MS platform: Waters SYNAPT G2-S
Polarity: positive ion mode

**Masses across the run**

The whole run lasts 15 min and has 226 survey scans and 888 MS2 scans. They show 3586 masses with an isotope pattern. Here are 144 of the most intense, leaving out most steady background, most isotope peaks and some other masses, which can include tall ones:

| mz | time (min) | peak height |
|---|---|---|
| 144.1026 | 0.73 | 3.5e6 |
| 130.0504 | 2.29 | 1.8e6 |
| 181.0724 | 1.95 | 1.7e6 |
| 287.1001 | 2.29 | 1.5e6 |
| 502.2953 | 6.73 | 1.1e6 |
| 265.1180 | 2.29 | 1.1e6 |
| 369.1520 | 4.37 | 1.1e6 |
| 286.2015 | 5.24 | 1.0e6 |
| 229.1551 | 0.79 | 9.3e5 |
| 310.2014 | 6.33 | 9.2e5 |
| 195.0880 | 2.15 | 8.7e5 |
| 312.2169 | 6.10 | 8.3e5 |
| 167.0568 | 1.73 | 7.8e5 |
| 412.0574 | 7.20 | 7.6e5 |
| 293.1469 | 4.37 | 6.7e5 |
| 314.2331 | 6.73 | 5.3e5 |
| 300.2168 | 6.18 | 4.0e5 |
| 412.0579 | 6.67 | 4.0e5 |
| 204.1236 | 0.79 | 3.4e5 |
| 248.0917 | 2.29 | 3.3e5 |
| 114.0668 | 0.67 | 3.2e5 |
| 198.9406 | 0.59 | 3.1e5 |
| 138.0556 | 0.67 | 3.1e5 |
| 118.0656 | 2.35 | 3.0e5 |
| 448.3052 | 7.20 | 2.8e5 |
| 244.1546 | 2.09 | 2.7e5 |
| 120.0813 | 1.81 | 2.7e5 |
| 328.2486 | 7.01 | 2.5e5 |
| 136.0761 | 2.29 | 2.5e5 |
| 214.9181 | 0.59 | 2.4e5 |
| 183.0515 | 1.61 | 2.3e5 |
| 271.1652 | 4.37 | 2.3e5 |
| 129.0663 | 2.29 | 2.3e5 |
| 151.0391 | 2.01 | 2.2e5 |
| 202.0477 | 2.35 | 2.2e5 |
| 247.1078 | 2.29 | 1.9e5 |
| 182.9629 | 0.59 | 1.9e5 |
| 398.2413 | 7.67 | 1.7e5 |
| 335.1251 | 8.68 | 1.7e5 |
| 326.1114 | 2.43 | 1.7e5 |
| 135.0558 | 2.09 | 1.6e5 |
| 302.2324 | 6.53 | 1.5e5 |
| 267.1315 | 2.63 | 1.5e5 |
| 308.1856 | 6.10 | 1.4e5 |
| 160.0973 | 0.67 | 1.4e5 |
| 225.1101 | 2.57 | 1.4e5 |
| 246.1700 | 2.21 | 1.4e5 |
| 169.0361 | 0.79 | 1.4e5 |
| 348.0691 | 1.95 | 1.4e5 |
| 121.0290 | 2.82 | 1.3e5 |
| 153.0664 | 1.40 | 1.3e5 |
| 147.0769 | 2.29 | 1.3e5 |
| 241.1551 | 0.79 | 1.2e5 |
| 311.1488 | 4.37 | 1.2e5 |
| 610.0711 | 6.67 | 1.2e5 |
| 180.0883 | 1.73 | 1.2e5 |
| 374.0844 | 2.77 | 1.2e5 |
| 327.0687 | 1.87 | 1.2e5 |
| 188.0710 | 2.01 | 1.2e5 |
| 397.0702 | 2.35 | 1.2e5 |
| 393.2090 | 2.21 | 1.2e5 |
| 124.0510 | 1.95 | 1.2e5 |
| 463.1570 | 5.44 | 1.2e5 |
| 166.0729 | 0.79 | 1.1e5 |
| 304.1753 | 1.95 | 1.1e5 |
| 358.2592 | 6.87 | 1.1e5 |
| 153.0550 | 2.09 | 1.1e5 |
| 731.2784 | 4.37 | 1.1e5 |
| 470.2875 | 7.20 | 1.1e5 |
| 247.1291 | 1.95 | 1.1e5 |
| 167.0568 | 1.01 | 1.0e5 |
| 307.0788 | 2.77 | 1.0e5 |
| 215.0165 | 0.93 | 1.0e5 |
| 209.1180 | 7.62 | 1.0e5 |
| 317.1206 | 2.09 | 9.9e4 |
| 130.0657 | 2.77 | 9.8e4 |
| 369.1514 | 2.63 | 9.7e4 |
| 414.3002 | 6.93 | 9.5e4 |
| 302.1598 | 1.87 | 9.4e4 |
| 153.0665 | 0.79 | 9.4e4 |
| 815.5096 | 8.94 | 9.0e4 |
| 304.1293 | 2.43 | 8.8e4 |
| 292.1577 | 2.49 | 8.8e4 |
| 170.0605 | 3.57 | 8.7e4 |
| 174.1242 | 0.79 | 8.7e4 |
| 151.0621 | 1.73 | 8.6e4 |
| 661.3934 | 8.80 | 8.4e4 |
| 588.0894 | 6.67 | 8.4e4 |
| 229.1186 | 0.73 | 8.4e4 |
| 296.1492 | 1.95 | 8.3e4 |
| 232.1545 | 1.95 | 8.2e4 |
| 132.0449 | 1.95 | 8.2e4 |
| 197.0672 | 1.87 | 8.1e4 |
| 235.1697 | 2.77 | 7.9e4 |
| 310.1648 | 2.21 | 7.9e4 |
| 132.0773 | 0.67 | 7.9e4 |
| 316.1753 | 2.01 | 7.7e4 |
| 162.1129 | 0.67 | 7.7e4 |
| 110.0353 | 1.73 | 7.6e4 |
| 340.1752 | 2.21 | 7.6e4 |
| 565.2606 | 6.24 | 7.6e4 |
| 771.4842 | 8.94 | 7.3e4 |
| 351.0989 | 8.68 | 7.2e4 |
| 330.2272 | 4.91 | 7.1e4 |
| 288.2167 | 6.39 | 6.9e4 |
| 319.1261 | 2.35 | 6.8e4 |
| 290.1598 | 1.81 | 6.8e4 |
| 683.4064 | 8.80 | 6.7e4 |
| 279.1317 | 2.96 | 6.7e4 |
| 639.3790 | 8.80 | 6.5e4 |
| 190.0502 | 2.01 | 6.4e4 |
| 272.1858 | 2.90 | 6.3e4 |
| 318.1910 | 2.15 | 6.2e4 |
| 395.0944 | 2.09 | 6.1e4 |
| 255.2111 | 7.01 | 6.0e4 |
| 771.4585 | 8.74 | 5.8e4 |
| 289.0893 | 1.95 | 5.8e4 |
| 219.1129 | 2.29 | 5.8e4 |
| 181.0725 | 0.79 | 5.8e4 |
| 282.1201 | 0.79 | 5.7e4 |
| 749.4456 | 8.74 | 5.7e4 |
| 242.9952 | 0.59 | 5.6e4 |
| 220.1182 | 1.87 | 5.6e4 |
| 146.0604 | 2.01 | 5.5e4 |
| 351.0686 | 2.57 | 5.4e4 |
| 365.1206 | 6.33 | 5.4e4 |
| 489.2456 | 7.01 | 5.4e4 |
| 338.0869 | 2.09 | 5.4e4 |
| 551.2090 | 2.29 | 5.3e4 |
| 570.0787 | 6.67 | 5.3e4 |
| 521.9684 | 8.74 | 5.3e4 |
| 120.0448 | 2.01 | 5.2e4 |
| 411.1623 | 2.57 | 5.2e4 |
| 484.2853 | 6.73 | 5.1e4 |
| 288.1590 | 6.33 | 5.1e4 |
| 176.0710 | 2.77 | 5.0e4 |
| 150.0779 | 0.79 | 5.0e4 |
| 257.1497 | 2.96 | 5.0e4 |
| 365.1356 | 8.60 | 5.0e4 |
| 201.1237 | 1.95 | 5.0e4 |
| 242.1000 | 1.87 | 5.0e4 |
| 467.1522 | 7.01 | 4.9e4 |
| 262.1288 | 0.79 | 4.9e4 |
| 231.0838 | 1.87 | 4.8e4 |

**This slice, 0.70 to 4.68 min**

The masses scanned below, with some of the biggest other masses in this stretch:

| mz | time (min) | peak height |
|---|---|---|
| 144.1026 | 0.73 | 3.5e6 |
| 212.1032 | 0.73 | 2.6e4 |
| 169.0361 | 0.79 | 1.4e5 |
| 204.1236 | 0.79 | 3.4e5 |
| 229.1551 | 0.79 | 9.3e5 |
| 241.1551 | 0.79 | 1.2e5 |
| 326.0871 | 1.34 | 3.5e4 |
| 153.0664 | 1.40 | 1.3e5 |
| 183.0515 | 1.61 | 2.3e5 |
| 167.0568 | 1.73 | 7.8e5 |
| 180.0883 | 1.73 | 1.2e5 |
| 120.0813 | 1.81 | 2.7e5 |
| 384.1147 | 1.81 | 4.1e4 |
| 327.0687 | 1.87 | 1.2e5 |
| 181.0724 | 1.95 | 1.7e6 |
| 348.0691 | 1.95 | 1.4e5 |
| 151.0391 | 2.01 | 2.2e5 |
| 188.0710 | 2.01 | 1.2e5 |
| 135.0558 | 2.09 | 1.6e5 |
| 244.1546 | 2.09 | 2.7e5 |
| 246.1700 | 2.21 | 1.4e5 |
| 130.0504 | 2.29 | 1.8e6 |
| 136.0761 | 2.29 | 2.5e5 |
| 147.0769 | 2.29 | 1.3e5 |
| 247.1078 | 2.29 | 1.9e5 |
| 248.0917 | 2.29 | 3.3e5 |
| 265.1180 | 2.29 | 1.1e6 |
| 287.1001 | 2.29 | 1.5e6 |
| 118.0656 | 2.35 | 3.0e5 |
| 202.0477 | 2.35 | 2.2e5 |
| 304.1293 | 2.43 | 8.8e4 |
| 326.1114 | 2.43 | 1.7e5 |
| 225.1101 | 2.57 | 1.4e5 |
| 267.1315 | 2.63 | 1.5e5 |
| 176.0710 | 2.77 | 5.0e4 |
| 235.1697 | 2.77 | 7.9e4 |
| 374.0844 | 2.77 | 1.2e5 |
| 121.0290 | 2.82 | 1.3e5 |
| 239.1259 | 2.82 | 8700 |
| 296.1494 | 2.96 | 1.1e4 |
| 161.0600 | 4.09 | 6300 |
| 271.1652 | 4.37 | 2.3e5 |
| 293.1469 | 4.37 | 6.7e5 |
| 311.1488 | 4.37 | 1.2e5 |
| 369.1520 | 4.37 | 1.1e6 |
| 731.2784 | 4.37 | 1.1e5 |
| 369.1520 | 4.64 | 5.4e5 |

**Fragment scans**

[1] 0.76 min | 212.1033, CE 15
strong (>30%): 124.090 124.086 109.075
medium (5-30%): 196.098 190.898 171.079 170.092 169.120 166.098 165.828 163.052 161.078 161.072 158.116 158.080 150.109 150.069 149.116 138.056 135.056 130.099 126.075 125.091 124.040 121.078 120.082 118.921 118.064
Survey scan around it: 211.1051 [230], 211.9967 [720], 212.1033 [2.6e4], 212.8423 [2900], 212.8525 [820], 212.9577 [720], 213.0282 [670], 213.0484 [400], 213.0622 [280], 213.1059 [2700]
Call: Ion formula probably C9H14N3O3+. Confidence 0.60. Class: Carboxylic acids and derivatives.
Peaks: m/z 170.092 C7H12N3O2+ | m/z 166.098 C8H12N3O+ | m/z 163.052 C8H7N2O2+ | m/z 158.080 C7H12NO3+ | m/z 138.056 C7H8NO2+ | m/z 135.056 C7H7N2O+ | m/z 124.086 C6H10N3+ | m/z 124.040 C6H6NO2+ | m/z 120.082 C8H10N+ | m/z 109.075 C6H9N2+
Possible structures for C9H13N3O3 [M+H]+ (probability): N-Acetyl-1-methyl-histidine, CC(=O)NC(Cc1cn(C)cn1)C(=O)O: 38% | none of these: 62%

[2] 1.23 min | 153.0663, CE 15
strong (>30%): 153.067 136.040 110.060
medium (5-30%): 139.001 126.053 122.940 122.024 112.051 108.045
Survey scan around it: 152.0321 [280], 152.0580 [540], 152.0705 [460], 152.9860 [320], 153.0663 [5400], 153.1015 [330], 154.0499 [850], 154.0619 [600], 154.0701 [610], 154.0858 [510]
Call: Composition C7H9N2O2+; not identified further. Confidence 1.00. Class: Pyridines and derivatives.
Peaks: m/z 153.067 C7H9N2O2+ (precursor) | m/z 136.040 C7H6NO2+ | m/z 122.024 C6H4NO2+ | m/z 110.060 C6H8NO+ | m/z 108.045 C6H6NO+

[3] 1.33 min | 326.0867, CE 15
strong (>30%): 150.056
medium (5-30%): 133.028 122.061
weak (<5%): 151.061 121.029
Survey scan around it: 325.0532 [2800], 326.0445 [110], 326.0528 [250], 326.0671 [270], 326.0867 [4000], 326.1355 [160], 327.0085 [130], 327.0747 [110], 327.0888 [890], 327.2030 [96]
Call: Ion C14H16NO8+, likely [M+H]+ of C14H15NO8; structure open. Confidence 0.93. Class: Organooxygen compounds.
Peaks: m/z 150.056 C8H8NO2+ | m/z 133.028 C8H5O2+ | m/z 122.061 C7H8NO+ | m/z 121.029 C7H5O2+

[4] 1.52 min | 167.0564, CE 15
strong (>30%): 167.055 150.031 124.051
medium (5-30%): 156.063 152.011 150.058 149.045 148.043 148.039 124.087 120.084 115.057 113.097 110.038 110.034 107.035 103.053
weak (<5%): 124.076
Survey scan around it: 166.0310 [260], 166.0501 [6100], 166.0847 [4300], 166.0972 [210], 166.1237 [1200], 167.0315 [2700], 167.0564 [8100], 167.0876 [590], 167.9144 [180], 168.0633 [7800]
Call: Ion C6H7N4O2+, likely [M+H]+ of C6H6N4O2; structure open. Confidence 0.92.
Peaks: m/z 167.055 C6H7N4O2+ (precursor) | m/z 150.031 C6H4N3O2+ | m/z 149.045 C6H5N4O+ | m/z 124.051 C5H6N3O+ | m/z 110.034 C4H4N3O+ | m/z 107.035 C4H3N4+
Possible structures for C6H6N4O2 [M+H]+ (probability): 1-Methylxanthine, Cn1c(=O)[nH]c2nc[nH]c2c1=O: 34% | 3-Methylxanthine, Cn1c(=O)[nH]c(=O)c2[nH]cnc21: 6% | none of these: 60%

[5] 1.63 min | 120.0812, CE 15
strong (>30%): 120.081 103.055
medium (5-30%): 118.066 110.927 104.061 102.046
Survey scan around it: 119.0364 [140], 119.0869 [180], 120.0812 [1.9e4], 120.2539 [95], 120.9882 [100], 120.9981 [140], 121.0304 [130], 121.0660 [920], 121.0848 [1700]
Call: Composition C8H10N+; not identified further. Confidence 1.00.
Peaks: m/z 120.081 C8H10N+ (precursor) | m/z 103.055 C8H7+

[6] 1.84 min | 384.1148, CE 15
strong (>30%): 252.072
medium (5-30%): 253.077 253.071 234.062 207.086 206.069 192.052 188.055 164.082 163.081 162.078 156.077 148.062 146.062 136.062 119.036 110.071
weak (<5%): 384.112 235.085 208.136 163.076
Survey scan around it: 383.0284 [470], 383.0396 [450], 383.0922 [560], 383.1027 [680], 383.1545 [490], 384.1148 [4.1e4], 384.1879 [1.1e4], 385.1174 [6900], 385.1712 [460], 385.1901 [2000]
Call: C14H17N5O8, [M+H]+: S-N6-succinyladenosine or an isomer (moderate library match). c1nc2c(NC(CC(=O)O)C(=O)O)ncnc2n1C1OC(CO)C(O)C1O. Belongs to Purine nucleosides.
Peaks: m/z 384.112 C14H18N5O8+ (precursor) | m/z 162.078 C7H8N5+ | m/z 148.062 C6H6N5+ | m/z 119.036 C5H3N4+

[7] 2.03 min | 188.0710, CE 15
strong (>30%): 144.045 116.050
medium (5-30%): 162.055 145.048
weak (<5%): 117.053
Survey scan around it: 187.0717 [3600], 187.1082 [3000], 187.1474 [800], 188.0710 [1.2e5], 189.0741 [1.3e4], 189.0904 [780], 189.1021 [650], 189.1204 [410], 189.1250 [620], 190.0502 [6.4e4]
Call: Composition C11H10NO2+; not identified further. Confidence 0.96. Class: Indoles and derivatives.
Peaks: m/z 162.055 C9H8NO2+ | m/z 144.045 C9H6NO+ | m/z 116.050 C8H6N+

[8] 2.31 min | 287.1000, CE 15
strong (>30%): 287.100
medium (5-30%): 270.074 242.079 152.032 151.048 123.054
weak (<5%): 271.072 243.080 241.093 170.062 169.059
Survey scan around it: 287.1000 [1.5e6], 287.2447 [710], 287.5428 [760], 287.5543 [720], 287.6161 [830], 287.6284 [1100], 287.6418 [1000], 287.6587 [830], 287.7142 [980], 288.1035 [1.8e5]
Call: Best structure, with high confidence: Phenylacetylglutamine, NC(=O)CCC(NC(=O)Cc1ccccc1)C(=O)O (C13H16N2O4, [M+Na]+). Confidence 0.92. Class: Carboxylic acids and derivatives.
Peaks: m/z 287.100 C13H16N2NaO4+ (precursor) | m/z 270.074 C13H13NNaO4+ | m/z 242.079 C12H13NNaO3+ | m/z 241.093 C12H14N2NaO2+ | m/z 169.059 C5H10N2NaO3+ | m/z 152.032 C5H7NNaO3+ | m/z 151.048 C5H8N2NaO2+
Possible structures for C13H16N2O4 [M+Na]+ (probability): Phenylacetylglutamine, NC(=O)CCC(NC(=O)Cc1ccccc1)C(=O)O: 92% | none of these: 8%

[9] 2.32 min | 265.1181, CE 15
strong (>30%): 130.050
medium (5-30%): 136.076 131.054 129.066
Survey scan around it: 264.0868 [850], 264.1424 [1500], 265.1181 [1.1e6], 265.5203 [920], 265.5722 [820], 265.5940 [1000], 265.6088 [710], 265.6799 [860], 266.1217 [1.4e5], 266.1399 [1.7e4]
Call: Elutes with scan 8, and the two masses fit one molecule, C13H16N2O4, as [M+Na]+ there and [M+H]+ here. Best structure, with high confidence: Phenylacetylglutamine, NC(=O)CCC(NC(=O)Cc1ccccc1)C(=O)O (C13H16N2O4, [M+H]+). Confidence 0.94. Class: Carboxylic acids and derivatives.
Peaks: m/z 136.076 C8H10NO+ (piece *NC(=O)Cc1ccccc1) | m/z 130.050 C5H8NO3+ (piece *C(CCC(N)=O)C(=O)O) | m/z 129.066 C5H9N2O2+
Possible structures for C13H16N2O4 [M+H]+ (probability): Phenylacetylglutamine, NC(=O)CCC(NC(=O)Cc1ccccc1)C(=O)O: 94% | none of these: 6%

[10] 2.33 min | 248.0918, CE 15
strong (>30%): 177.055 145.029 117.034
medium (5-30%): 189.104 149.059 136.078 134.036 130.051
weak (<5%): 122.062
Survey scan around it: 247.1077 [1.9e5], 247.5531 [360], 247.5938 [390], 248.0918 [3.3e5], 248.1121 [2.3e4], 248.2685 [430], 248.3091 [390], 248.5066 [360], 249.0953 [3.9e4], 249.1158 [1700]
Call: Ion C13H14NO4+, likely [M+H]+ of C13H13NO4; structure open. Confidence 0.79.
Peaks: m/z 177.055 C10H9O3+ | m/z 149.059 C9H9O2+ | m/z 145.029 C9H5O2+ | m/z 130.051 C5H8NO3+ | m/z 117.034 C8H5O+
Possible structures for C13H13NO4 [M+H]+ (probability): 2-cyanoethyl (E)-3-(4-hydroxy-3-methoxyphenyl)prop-2-enoate, COc1cc(C=CC(=O)OCCC#N)ccc1O: 22% | C=CC(=O)NC(=O)C=Cc1ccc(O)c(OC)c1 (in silico): 4% | none of these: 74%

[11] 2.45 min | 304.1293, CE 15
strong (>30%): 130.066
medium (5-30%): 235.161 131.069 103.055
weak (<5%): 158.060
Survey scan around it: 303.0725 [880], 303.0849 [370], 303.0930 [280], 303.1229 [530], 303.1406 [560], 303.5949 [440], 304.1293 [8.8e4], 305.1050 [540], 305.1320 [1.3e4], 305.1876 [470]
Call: Ion C15H18N3O4+, likely [M+H]+ of C15H17N3O4; structure open. Confidence 0.99. Class: Carboxylic acids and derivatives.
Peaks: m/z 158.060 C10H8NO+ | m/z 130.066 C9H8N+ | m/z 103.055 C8H7+
Possible structures for C15H17N3O4 [M+H]+ (probability): indol-3-ylacetylglutamine, NC(=O)CCC(NC(=O)Cc1c[nH]c2ccccc12)C(=O)O: 21% | NC(=O)C(CCC(=O)O)NC(=O)Cc1c[nH]c2ccccc12 (in silico): 3% | none of these: 76%

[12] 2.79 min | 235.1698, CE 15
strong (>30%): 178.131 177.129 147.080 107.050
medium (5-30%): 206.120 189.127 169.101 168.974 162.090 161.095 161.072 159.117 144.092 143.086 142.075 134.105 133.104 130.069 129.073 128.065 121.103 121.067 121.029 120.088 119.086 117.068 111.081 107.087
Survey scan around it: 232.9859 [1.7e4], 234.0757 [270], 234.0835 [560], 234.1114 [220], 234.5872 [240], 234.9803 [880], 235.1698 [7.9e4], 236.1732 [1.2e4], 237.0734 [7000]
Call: Composition C15H23O2+; not identified further. Confidence 0.97.
Peaks: m/z 189.127 C13H17O+ | m/z 177.129 C12H17O+ | m/z 169.101 C13H13+ | m/z 161.095 C11H13O+ | m/z 159.117 C12H15+ | m/z 147.080 C10H11O+ | m/z 121.103 C9H13+ | m/z 121.029 C7H5O2+ | m/z 119.086 C9H11+ | m/z 111.081 C7H11O+ | m/z 107.050 C7H7O+
Possible structures for C15H22O2 [M+H]+ (probability): Curcumenone, CC(=O)CCC1C2CC(=C(C)C)C(=O)CC12C: 14% | none of these: 86%

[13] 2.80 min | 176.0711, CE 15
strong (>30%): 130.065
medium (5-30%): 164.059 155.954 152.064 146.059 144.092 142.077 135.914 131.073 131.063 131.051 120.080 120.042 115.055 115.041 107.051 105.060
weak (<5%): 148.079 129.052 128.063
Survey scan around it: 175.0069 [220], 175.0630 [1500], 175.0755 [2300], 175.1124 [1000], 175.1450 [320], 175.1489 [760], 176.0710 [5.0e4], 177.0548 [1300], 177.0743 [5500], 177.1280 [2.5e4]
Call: Composition C10H10NO2+; not identified further. Confidence 1.00.
Peaks: m/z 146.059 C9H8NO+ | m/z 131.051 C9H7O+ | m/z 130.065 C9H8N+ | m/z 120.080 C8H10N+ | m/z 115.055 C9H7+

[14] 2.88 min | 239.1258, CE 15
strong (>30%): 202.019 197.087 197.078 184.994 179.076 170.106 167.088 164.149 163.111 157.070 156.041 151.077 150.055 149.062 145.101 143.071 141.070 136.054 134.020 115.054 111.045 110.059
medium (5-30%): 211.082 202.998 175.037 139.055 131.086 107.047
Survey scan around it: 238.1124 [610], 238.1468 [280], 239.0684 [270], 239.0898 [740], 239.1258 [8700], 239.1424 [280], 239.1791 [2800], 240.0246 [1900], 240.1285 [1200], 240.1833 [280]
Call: Neutral losses: C3H6 to 197.078. Fragments with one fitting formula: 145.101 C11H13+, 131.086 C10H11+.

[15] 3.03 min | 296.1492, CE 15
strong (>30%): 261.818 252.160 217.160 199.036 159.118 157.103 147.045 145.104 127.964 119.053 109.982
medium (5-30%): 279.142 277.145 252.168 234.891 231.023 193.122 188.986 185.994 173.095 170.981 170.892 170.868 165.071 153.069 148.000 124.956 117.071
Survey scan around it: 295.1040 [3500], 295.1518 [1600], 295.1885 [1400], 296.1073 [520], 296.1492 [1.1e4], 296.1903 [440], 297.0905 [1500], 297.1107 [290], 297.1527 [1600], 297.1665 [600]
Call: Neutral losses: CO2 to 252.160. Fragments with one fitting formula: 117.071 C9H9+.

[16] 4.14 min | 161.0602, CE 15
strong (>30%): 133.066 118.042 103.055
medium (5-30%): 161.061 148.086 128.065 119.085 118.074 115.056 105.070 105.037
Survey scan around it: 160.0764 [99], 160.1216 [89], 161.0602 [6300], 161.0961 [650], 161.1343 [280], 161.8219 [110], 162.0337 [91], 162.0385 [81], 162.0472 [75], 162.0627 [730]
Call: Composition C10H9O2+; not identified further. Confidence 0.99.
Peaks: m/z 161.061 C10H9O2+ (precursor) | m/z 133.066 C9H9O+ | m/z 115.056 C9H7+ | m/z 105.070 C8H9+ | m/z 103.055 C8H7+

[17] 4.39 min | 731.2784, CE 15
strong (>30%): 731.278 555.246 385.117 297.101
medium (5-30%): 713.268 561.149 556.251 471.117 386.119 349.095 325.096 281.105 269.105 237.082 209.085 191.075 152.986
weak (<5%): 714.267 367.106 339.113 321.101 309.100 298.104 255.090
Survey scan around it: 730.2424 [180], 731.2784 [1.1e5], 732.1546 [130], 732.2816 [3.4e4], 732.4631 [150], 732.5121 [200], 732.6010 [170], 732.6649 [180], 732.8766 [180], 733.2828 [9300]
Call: Level 4: C35H40F2N4O11 | [M+H]+.
Peaks: m/z 731.278 C35H41F2N4O11+ (precursor) | m/z 713.268 C35H39F2N4O10+ | m/z 561.149 C26H26FN2O11+ | m/z 191.075 C6H9F2N4O+

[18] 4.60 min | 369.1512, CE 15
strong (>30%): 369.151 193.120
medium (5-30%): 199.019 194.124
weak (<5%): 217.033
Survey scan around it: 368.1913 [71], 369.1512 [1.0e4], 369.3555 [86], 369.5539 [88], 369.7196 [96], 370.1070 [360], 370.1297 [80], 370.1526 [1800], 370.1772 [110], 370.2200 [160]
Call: Ion C16H26NaO8+, likely [M+Na]+ of C16H26O8; structure open. Confidence 0.92.
Peaks: m/z 369.151 C16H26NaO8+ (precursor) | m/z 193.120 C10H18NaO2+

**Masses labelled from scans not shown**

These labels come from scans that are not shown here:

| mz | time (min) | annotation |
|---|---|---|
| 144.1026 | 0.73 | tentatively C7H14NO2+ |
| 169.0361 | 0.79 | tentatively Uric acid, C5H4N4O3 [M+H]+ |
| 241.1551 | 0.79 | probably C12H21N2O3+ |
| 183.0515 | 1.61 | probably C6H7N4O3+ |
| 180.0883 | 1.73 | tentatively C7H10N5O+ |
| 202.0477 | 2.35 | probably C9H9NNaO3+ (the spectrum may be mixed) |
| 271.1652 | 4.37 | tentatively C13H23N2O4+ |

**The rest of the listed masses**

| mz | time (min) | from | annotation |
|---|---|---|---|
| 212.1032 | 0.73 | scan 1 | tentatively C9H14N3O3+ |
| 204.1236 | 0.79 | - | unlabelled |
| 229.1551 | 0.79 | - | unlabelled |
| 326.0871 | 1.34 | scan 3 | probably C14H15NO8 [M+H]+ |
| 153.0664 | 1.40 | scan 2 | C7H9N2O2+ |
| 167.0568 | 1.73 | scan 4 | probably C6H6N4O2 [M+H]+ |
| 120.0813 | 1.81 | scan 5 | C8H10N+ |
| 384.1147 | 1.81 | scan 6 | tentatively S-N6-succinyladenosine or an isomer, C14H17N5O8 [M+H]+ |
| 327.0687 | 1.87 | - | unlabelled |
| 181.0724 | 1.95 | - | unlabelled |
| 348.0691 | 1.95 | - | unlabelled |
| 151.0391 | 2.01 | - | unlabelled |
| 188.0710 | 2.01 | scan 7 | C11H10NO2+ |
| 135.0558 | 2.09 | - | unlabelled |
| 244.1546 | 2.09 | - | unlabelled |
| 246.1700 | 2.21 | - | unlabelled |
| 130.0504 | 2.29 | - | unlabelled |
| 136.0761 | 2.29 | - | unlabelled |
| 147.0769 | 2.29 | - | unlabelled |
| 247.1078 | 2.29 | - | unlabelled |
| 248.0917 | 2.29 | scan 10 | probably C13H13NO4 [M+H]+ |
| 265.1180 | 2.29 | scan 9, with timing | probably [M+H]+ of the molecule that gives 287.1001 (Phenylacetylglutamine) |
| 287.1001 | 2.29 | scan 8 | Phenylacetylglutamine, C13H16N2O4 [M+Na]+ |
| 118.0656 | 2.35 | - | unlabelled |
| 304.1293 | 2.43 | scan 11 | probably C15H17N3O4 [M+H]+ |
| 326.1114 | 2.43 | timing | probably [M+Na]+ of the molecule that gives 304.1293 (C15H17N3O4) |
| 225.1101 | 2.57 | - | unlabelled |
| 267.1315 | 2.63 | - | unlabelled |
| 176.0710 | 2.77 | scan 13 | C10H10NO2+ |
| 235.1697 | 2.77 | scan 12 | C15H23O2+ |
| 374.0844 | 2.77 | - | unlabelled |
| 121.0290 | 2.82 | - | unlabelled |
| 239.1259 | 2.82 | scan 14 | unlabelled |
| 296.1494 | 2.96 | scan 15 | unlabelled |
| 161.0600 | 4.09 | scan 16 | C10H9O2+ |
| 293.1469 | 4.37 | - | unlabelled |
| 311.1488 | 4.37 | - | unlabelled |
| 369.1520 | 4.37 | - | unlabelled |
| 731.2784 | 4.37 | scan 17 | probably C35H40F2N4O11 [M+H]+ |
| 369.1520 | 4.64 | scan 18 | probably C16H26O8 [M+Na]+ |

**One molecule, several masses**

- At 2.29 min, 2 masses probably come from one molecule, Phenylacetylglutamine (C13H16N2O4): 287.1001 [M+Na]+ and 265.1180 [M+H]+.
- At 2.43 min, 2 masses probably come from one molecule, C15H17N3O4: 304.1293 [M+H]+ and 326.1114 [M+Na]+.